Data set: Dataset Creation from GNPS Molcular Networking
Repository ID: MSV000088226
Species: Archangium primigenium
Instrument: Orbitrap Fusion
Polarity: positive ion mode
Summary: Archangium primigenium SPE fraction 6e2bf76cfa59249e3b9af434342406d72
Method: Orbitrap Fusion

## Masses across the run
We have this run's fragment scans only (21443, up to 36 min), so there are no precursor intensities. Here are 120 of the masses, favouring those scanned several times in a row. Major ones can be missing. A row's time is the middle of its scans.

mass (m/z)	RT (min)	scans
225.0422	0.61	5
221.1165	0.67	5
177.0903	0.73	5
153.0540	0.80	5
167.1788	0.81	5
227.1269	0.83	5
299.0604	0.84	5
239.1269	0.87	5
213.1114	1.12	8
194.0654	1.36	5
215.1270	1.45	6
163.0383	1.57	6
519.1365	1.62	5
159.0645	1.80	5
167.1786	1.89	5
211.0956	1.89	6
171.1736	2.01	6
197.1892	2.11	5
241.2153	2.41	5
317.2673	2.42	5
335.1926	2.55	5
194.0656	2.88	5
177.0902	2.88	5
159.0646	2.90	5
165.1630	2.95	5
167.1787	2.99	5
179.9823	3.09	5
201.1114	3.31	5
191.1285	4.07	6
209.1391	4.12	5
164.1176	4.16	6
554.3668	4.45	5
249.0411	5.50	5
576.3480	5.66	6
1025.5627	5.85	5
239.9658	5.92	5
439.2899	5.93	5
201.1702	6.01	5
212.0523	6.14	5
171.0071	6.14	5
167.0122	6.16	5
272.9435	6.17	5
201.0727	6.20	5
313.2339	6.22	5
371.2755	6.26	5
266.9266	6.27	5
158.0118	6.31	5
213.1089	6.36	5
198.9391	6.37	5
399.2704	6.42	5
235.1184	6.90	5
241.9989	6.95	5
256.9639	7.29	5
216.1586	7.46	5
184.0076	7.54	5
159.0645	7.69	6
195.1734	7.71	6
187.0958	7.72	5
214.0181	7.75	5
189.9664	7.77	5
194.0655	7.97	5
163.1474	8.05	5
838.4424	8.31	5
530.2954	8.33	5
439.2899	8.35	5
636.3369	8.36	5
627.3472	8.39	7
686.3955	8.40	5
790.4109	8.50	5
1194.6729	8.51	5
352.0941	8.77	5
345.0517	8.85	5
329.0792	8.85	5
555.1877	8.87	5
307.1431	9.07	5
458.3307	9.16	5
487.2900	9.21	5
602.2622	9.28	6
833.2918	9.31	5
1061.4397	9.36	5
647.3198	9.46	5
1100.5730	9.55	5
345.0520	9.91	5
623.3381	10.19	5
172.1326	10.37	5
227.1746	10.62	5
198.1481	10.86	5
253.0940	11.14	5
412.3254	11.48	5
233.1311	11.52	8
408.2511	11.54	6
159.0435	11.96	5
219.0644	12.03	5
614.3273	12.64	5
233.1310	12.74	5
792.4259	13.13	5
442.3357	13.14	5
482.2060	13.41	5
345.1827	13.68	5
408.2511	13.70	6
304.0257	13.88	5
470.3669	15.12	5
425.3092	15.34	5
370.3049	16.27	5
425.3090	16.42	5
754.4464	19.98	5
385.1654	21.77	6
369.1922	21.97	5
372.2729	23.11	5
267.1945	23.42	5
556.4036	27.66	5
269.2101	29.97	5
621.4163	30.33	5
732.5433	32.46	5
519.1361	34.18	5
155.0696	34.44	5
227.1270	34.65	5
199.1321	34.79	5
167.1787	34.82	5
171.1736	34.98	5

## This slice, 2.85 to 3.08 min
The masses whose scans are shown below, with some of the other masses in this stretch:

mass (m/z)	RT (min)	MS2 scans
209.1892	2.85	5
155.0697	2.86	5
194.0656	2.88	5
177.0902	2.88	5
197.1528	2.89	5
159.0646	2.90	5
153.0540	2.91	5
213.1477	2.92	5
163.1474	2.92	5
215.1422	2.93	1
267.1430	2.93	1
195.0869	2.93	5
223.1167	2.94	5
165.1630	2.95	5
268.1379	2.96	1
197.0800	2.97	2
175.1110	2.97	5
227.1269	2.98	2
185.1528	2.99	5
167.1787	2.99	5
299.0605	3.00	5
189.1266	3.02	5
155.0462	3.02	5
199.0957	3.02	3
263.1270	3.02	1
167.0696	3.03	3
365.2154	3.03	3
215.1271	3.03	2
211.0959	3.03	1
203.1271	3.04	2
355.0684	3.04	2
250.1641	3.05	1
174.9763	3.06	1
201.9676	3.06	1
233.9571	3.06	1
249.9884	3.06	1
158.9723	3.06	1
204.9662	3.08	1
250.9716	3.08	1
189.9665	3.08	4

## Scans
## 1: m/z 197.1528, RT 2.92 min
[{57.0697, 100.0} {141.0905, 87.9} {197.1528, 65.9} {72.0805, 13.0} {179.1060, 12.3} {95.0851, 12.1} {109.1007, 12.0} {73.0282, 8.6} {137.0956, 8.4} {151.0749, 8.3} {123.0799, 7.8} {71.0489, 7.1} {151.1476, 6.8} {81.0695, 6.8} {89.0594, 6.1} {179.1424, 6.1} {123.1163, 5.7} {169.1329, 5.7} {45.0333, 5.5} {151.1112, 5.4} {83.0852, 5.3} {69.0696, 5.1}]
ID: The ion is C12H21O2+. Confidence 1.00.
Peak formulas, by exact mass:
197.1528 C12H21O2+ (precursor)
179.1424 C12H19O+
151.1476 C11H19+
151.1112 C10H15O+
141.0905 C8H13O2+
137.0956 C9H13O+
123.1163 C9H15+
123.0799 C8H11O+
109.1007 C8H13+
95.0851 C7H11+
83.0852 C6H11+
81.0695 C6H9+
73.0282 C3H5O2+
71.0489 C4H7O+
69.0696 C5H9+
57.0697 C4H9+
45.0333 C2H5O+

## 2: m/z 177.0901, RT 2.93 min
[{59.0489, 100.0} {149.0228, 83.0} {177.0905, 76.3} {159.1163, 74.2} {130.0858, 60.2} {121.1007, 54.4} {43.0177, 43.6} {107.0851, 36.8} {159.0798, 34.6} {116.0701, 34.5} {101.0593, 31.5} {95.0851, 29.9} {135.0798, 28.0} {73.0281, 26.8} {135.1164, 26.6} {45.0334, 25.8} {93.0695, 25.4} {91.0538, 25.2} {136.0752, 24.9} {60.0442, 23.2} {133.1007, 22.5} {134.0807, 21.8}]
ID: Likely formula C11H12O2 ([M+H]+, ion C11H13O2+). Confidence 0.78.
Peak formulas, by exact mass:
177.0905 C11H13O2+ (precursor)
159.0798 C11H11O+
135.0798 C9H11O+
133.1007 C10H13+
121.1007 C9H13+
107.0851 C8H11+
101.0593 C5H9O2+
95.0851 C7H11+
93.0695 C7H9+
91.0538 C7H7+
73.0281 C3H5O2+
59.0489 C3H7O+
45.0334 C2H5O+
43.0177 C2H3O+

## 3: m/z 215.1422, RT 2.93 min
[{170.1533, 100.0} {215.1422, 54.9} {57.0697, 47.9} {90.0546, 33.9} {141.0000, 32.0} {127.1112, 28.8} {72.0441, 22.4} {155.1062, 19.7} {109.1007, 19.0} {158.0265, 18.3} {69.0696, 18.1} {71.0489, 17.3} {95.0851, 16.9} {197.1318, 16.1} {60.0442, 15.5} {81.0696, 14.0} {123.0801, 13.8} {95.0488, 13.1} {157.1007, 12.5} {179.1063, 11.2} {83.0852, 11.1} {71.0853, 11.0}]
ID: Ion formula probably C15H19O+.

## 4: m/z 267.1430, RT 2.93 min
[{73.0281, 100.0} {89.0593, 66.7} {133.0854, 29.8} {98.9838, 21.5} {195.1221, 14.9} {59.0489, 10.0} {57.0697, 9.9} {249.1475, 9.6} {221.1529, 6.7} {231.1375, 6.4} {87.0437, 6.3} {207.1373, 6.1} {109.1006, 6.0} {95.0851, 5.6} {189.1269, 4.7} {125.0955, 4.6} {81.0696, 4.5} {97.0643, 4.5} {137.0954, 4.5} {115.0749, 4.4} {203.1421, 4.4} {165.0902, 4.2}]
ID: Likely formula C11H22O7 ([M+H]+, ion C11H23O7+). Confidence 0.80.
Peak formulas, by exact mass:
195.1221 C8H19O5+
165.0902 C10H13O2+
137.0954 C9H13O+
133.0854 C6H13O3+
125.0955 C8H13O+
115.0749 C6H11O2+
109.1006 C8H13+
97.0643 C6H9O+
95.0851 C7H11+
89.0593 C4H9O2+
87.0437 C4H7O2+
81.0696 C6H9+
73.0281 C3H5O2+
59.0489 C3H7O+
57.0697 C4H9+

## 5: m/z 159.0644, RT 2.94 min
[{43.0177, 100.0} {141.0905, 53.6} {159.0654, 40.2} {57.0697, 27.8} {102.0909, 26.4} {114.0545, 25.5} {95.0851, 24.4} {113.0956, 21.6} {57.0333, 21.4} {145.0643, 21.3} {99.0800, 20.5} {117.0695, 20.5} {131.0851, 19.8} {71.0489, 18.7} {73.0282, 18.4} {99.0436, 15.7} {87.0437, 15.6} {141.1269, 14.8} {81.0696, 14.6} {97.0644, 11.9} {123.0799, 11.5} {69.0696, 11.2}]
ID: Likely formula C7H10O4 ([M+H]+, ion C7H11O4+). Confidence 0.87.
Peak formulas, by exact mass:
159.0654 C7H11O4+ (precursor)
99.0436 C5H7O2+
97.0644 C6H9O+
87.0437 C4H7O2+
81.0696 C6H9+
73.0282 C3H5O2+
71.0489 C4H7O+
69.0696 C5H9+
57.0697 C4H9+
57.0333 C3H5O+
43.0177 C2H3O+

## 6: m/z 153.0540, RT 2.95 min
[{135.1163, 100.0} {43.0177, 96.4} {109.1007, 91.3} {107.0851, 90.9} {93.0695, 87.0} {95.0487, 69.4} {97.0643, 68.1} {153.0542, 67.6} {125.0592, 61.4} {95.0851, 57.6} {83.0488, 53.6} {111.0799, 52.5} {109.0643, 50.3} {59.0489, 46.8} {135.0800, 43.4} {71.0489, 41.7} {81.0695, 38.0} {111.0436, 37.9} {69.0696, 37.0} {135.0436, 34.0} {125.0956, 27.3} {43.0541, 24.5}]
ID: Likely formula C8H8O3 ([M+H]+, ion C8H9O3+). Confidence 0.89.
Peak formulas, by exact mass:
153.0542 C8H9O3+ (precursor)
135.0436 C8H7O2+
125.0592 C7H9O2+
111.0436 C6H7O2+
109.0643 C7H9O+
97.0643 C6H9O+
95.0487 C6H7O+
83.0488 C5H7O+
81.0695 C6H9+
71.0489 C4H7O+
69.0696 C5H9+
43.0177 C2H3O+

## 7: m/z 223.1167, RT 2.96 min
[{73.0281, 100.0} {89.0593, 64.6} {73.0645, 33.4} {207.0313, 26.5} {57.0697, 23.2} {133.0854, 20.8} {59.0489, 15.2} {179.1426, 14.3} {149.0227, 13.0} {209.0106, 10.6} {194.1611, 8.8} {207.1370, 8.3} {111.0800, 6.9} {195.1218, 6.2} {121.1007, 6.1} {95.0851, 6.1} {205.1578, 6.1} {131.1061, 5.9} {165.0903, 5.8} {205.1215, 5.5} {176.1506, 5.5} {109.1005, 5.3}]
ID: Likely formula C9H18O6 ([M+H]+, ion C9H19O6+). Confidence 0.94.
Ranked candidates for C9H18O6 [M+H]+:
50% 2-[2-[2-(2-hydroxyethoxy)ethoxy]ethoxy]ethyl formate, O=COCCOCCOCCOCCO
50% other
Peak formulas, by exact mass:
195.1218 C8H19O5+
133.0854 C6H13O3+
131.1061 C7H15O2+
111.0800 C7H11O+
109.1005 C8H13+
95.0851 C7H11+
89.0593 C4H9O2+
73.0645 C4H9O+
73.0281 C3H5O2+
59.0489 C3H7O+
57.0697 C4H9+

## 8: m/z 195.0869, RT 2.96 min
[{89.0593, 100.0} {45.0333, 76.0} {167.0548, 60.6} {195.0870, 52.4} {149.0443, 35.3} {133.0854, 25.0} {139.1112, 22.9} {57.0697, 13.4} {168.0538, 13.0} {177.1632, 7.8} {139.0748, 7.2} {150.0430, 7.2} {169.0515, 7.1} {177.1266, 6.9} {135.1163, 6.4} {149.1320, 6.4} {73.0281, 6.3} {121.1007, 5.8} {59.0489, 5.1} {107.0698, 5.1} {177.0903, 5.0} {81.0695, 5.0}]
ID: Likely formula C8H10N4O2 ([M+H]+, ion C8H11N4O2+). Confidence 0.78.
Peak formulas, by exact mass:
195.0870 C8H11N4O2+ (precursor)
167.0548 C6H7N4O2+
149.0443 C6H5N4O+
81.0695 C6H9+
73.0281 C3H5O2+
59.0489 C3H7O+
57.0697 C4H9+
45.0333 C2H5O+

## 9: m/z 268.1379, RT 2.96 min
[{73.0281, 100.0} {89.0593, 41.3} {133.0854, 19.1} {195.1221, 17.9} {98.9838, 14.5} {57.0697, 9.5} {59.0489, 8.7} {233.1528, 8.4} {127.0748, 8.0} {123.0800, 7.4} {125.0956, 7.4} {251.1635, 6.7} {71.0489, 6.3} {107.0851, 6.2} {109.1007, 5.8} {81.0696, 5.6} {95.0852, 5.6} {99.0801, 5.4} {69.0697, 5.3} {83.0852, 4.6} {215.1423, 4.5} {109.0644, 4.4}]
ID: Likely formula C10H18O7 ([M+NH4]+, ion C10H22NO7+). Confidence 0.93.
Peak formulas, by exact mass:
195.1221 C8H19O5+
133.0854 C6H13O3+
127.0748 C7H11O2+
125.0956 C8H13O+
123.0800 C8H11O+
109.1007 C8H13+
109.0644 C7H9O+
107.0851 C8H11+
99.0801 C6H11O+
95.0852 C7H11+
89.0593 C4H9O2+
83.0852 C6H11+
81.0696 C6H9+
73.0281 C3H5O2+
71.0489 C4H7O+
69.0697 C5H9+
59.0489 C3H7O+
57.0697 C4H9+

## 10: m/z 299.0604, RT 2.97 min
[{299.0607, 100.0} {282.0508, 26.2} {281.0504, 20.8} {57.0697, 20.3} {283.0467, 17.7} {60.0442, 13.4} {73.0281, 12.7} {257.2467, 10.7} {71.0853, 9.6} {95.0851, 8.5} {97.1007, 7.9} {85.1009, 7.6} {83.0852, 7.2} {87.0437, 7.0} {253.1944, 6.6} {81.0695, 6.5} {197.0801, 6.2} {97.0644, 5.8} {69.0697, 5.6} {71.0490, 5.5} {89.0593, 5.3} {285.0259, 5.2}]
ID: Neutral losses: H2O to 281.0504. Small ions: 97.1007 C7H13+, 97.0644 C6H9O+, 95.0851 C7H11+, 89.0593 C4H9O2+, 87.0437 C4H7O2+, 85.1009 C6H13+, 83.0852 C6H11+, 81.0695 C6H9+, 73.0281 C3H5O2+, 71.0853 C5H11+, 71.0490 C4H7O+, 69.0697 C5H9+, 60.0442 C2H6NO+, 57.0697 C4H9+. Often a marker: 89.0593 (polyethylene glycol unit); isomers are possible.

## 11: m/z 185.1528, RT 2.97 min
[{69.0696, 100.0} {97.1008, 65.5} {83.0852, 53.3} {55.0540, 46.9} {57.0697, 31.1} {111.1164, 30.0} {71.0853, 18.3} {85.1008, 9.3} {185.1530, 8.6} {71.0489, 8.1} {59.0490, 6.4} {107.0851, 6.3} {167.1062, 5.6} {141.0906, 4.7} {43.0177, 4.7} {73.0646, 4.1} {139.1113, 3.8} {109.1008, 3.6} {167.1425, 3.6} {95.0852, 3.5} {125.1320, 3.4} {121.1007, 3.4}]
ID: Likely formula C11H20O2 ([M+H]+, ion C11H21O2+). Confidence 0.86.
Peak formulas, by exact mass:
185.1530 C11H21O2+ (precursor)
141.0906 C8H13O2+
111.1164 C8H15+
107.0851 C8H11+
97.1008 C7H13+
85.1008 C6H13+
83.0852 C6H11+
73.0646 C4H9O+
71.0853 C5H11+
71.0489 C4H7O+
69.0696 C5H9+
59.0490 C3H7O+
57.0697 C4H9+
55.0540 C4H7+
43.0177 C2H3O+

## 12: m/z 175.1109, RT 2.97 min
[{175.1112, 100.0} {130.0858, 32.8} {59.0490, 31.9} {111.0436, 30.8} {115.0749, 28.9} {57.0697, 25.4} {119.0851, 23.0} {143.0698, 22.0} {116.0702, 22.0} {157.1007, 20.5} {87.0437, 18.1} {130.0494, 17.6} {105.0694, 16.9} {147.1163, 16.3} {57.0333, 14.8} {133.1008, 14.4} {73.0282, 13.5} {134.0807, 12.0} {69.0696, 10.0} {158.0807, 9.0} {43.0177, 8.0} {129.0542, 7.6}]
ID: Ion formula probably C12H15O+.

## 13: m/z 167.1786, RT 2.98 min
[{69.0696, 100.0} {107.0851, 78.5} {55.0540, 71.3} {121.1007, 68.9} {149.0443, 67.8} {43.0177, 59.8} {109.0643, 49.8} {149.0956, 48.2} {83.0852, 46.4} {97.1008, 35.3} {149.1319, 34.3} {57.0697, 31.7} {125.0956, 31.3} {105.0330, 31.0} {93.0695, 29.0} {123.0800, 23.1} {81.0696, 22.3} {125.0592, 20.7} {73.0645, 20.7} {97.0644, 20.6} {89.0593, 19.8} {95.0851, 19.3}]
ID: The ion is C12H23+.

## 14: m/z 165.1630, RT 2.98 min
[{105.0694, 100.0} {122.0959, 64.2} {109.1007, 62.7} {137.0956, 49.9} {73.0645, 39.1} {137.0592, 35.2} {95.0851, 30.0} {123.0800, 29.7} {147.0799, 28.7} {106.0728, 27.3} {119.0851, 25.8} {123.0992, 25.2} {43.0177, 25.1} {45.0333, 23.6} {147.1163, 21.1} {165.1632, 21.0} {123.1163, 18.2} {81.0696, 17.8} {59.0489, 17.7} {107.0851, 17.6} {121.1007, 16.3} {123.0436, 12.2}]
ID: Ion formula probably C12H21+. Some main peaks are unassigned, so the spectrum may be mixed.

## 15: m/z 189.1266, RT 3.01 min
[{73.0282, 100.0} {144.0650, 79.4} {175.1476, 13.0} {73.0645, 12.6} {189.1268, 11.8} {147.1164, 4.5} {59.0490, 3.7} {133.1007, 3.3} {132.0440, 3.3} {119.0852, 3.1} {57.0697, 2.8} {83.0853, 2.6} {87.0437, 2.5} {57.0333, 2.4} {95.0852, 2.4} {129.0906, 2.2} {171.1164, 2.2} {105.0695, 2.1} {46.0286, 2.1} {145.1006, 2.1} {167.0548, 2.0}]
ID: Ion formula probably C13H17O+. This spectrum alone may not be enough to confirm it. Some main peaks are unassigned, so the spectrum may be mixed.

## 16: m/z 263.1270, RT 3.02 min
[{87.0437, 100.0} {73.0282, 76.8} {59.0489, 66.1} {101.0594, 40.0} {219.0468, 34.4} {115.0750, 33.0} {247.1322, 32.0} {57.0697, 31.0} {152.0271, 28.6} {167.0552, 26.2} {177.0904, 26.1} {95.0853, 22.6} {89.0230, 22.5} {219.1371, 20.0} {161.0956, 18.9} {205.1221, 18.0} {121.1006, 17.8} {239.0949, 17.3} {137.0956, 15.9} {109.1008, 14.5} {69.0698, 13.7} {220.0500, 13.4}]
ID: The ion is C15H19O4+. Confidence 0.99.
Peak formulas, by exact mass:
219.1371 C14H19O2+
205.1221 C13H17O2+
177.0904 C11H13O2+
161.0956 C11H13O+
137.0956 C9H13O+
121.1006 C9H13+
115.0750 C6H11O2+
109.1008 C8H13+
101.0594 C5H9O2+
95.0853 C7H11+
89.0230 C3H5O3+
87.0437 C4H7O2+
73.0282 C3H5O2+
69.0698 C5H9+
59.0489 C3H7O+
57.0697 C4H9+

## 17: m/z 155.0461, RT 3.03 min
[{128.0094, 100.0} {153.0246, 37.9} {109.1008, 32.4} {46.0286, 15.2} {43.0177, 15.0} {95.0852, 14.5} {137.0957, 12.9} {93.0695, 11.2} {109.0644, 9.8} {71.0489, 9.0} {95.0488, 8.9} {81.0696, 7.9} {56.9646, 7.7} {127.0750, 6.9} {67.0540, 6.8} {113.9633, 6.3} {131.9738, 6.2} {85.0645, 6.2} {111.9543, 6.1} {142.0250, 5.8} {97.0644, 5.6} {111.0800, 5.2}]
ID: Ion formula probably C4H12O4P+. This spectrum alone may not be enough to confirm it. Some main peaks are unassigned, so the spectrum may be mixed.

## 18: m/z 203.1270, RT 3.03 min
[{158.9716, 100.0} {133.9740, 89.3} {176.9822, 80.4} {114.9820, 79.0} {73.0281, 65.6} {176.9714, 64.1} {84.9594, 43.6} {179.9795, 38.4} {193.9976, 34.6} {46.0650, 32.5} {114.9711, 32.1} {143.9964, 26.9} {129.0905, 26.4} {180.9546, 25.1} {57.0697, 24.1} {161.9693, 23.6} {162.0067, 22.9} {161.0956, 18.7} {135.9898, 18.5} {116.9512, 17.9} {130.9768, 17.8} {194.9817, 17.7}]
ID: The ion is C10H19O4+. This scan alone may not settle the call. Some main peaks are unassigned, so the spectrum may be mixed.

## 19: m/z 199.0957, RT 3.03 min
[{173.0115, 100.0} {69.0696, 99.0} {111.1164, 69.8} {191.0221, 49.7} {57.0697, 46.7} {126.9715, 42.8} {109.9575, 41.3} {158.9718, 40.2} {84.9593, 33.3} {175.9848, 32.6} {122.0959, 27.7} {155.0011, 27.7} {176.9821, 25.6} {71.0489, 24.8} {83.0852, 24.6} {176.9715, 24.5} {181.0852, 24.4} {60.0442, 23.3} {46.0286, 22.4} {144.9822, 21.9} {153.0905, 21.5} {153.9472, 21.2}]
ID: The ion is C10H15O4+. Some main peaks are unassigned, so the spectrum may be mixed.

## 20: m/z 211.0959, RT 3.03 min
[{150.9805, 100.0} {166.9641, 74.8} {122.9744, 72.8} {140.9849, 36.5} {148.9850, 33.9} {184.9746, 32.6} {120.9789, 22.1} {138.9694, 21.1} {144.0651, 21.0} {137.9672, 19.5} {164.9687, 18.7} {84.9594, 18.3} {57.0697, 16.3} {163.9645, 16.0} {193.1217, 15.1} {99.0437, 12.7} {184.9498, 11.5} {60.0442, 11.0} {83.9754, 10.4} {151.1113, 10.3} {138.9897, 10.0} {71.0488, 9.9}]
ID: The ion is C11H15O4+. This scan alone may not settle the call. Some main peaks are unassigned, so the spectrum may be mixed.

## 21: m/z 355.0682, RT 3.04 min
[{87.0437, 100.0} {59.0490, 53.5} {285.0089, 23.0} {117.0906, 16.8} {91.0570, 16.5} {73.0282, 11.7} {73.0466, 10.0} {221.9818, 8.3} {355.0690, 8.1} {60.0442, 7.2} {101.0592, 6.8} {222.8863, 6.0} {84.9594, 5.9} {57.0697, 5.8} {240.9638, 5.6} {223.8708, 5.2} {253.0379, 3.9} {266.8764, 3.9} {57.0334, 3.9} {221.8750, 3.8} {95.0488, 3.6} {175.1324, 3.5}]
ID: Small ions: 117.0906 C6H13O2+, 101.0592 C5H9O2+, 87.0437 C4H7O2+, 73.0282 C3H5O2+, 60.0442 C2H6NO+, 59.0490 C3H7O+, 57.0697 C4H9+.

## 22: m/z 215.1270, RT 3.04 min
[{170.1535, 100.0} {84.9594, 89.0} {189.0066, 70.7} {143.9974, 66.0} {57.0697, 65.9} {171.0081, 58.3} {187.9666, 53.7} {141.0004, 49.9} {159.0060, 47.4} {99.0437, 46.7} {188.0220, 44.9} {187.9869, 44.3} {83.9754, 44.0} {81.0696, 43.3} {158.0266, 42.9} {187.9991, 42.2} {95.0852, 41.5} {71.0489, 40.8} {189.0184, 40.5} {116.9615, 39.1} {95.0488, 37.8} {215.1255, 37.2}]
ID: Ion formula probably C11H19O4+. This scan alone may not settle the call. Some main peaks are unassigned, so the spectrum may be mixed.

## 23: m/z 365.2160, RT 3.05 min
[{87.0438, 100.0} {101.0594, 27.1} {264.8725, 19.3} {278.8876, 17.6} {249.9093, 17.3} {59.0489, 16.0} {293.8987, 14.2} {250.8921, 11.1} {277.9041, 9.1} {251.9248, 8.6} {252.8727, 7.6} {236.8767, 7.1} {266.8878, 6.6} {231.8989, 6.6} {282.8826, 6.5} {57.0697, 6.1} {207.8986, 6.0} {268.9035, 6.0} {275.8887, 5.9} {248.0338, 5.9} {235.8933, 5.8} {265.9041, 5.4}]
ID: Small ions: 101.0594 C5H9O2+, 87.0438 C4H7O2+, 59.0489 C3H7O+, 57.0697 C4H9+.

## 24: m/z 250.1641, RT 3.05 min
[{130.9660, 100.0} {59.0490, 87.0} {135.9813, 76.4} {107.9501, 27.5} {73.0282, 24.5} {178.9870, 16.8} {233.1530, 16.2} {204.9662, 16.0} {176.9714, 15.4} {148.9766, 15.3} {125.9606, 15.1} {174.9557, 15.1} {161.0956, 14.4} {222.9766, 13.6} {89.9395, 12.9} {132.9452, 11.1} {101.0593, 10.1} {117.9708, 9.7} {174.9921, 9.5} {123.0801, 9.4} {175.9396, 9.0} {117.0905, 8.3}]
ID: Small ions: 117.0905 C6H13O2+, 101.0593 C5H9O2+, 73.0282 C3H5O2+, 59.0490 C3H7O+.

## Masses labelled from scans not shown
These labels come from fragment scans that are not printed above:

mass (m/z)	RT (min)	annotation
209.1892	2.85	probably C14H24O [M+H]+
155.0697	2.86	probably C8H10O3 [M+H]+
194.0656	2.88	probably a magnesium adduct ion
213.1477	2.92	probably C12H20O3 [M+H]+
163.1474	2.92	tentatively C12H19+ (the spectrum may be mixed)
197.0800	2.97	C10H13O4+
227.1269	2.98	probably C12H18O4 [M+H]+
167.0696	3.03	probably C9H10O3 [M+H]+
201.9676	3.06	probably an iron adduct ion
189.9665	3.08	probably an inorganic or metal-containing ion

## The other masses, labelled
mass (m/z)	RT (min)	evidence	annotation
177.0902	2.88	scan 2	probably C11H12O2 [M+H]+
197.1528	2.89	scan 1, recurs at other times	C12H21O2+ (perhaps background, or a peak's tail)
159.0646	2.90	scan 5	probably C7H10O4 [M+H]+
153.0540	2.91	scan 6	probably C8H8O3 [M+H]+
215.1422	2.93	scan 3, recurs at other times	tentatively C15H19O+ (perhaps background, or a peak's tail)
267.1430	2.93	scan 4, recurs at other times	probably C11H22O7 [M+H]+ (perhaps background, or a peak's tail)
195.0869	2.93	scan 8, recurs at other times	probably C8H10N4O2 [M+H]+ (perhaps background, or a peak's tail)
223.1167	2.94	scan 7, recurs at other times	probably C9H18O6 [M+H]+ (perhaps background, or a peak's tail)
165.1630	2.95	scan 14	tentatively C12H21+ (the spectrum may be mixed)
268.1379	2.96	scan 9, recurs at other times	probably C10H18O7 [M+NH4]+ (perhaps background, or a peak's tail)
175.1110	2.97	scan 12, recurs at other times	tentatively C12H15O+ (perhaps background, or a peak's tail)
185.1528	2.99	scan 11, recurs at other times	probably C11H20O2 [M+H]+ (perhaps background, or a peak's tail)
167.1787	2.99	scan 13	probably C12H23+
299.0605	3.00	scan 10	unassigned
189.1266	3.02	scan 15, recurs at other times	tentatively C13H17O+ (the spectrum may be mixed) (perhaps background, or a peak's tail)
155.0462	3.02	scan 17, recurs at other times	tentatively C4H12O4P+ (the spectrum may be mixed) (perhaps background, or a peak's tail)
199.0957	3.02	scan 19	probably C10H15O4+ (the spectrum may be mixed)
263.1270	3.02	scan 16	C15H19O4+
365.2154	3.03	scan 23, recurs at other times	unassigned (perhaps background, or a peak's tail)
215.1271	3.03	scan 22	tentatively C11H19O4+ (the spectrum may be mixed)
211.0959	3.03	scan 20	probably C11H15O4+ (the spectrum may be mixed)
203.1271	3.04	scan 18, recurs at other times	probably C10H19O4+ (the spectrum may be mixed) (perhaps background, or a peak's tail)
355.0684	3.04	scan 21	unassigned
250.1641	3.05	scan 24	unassigned
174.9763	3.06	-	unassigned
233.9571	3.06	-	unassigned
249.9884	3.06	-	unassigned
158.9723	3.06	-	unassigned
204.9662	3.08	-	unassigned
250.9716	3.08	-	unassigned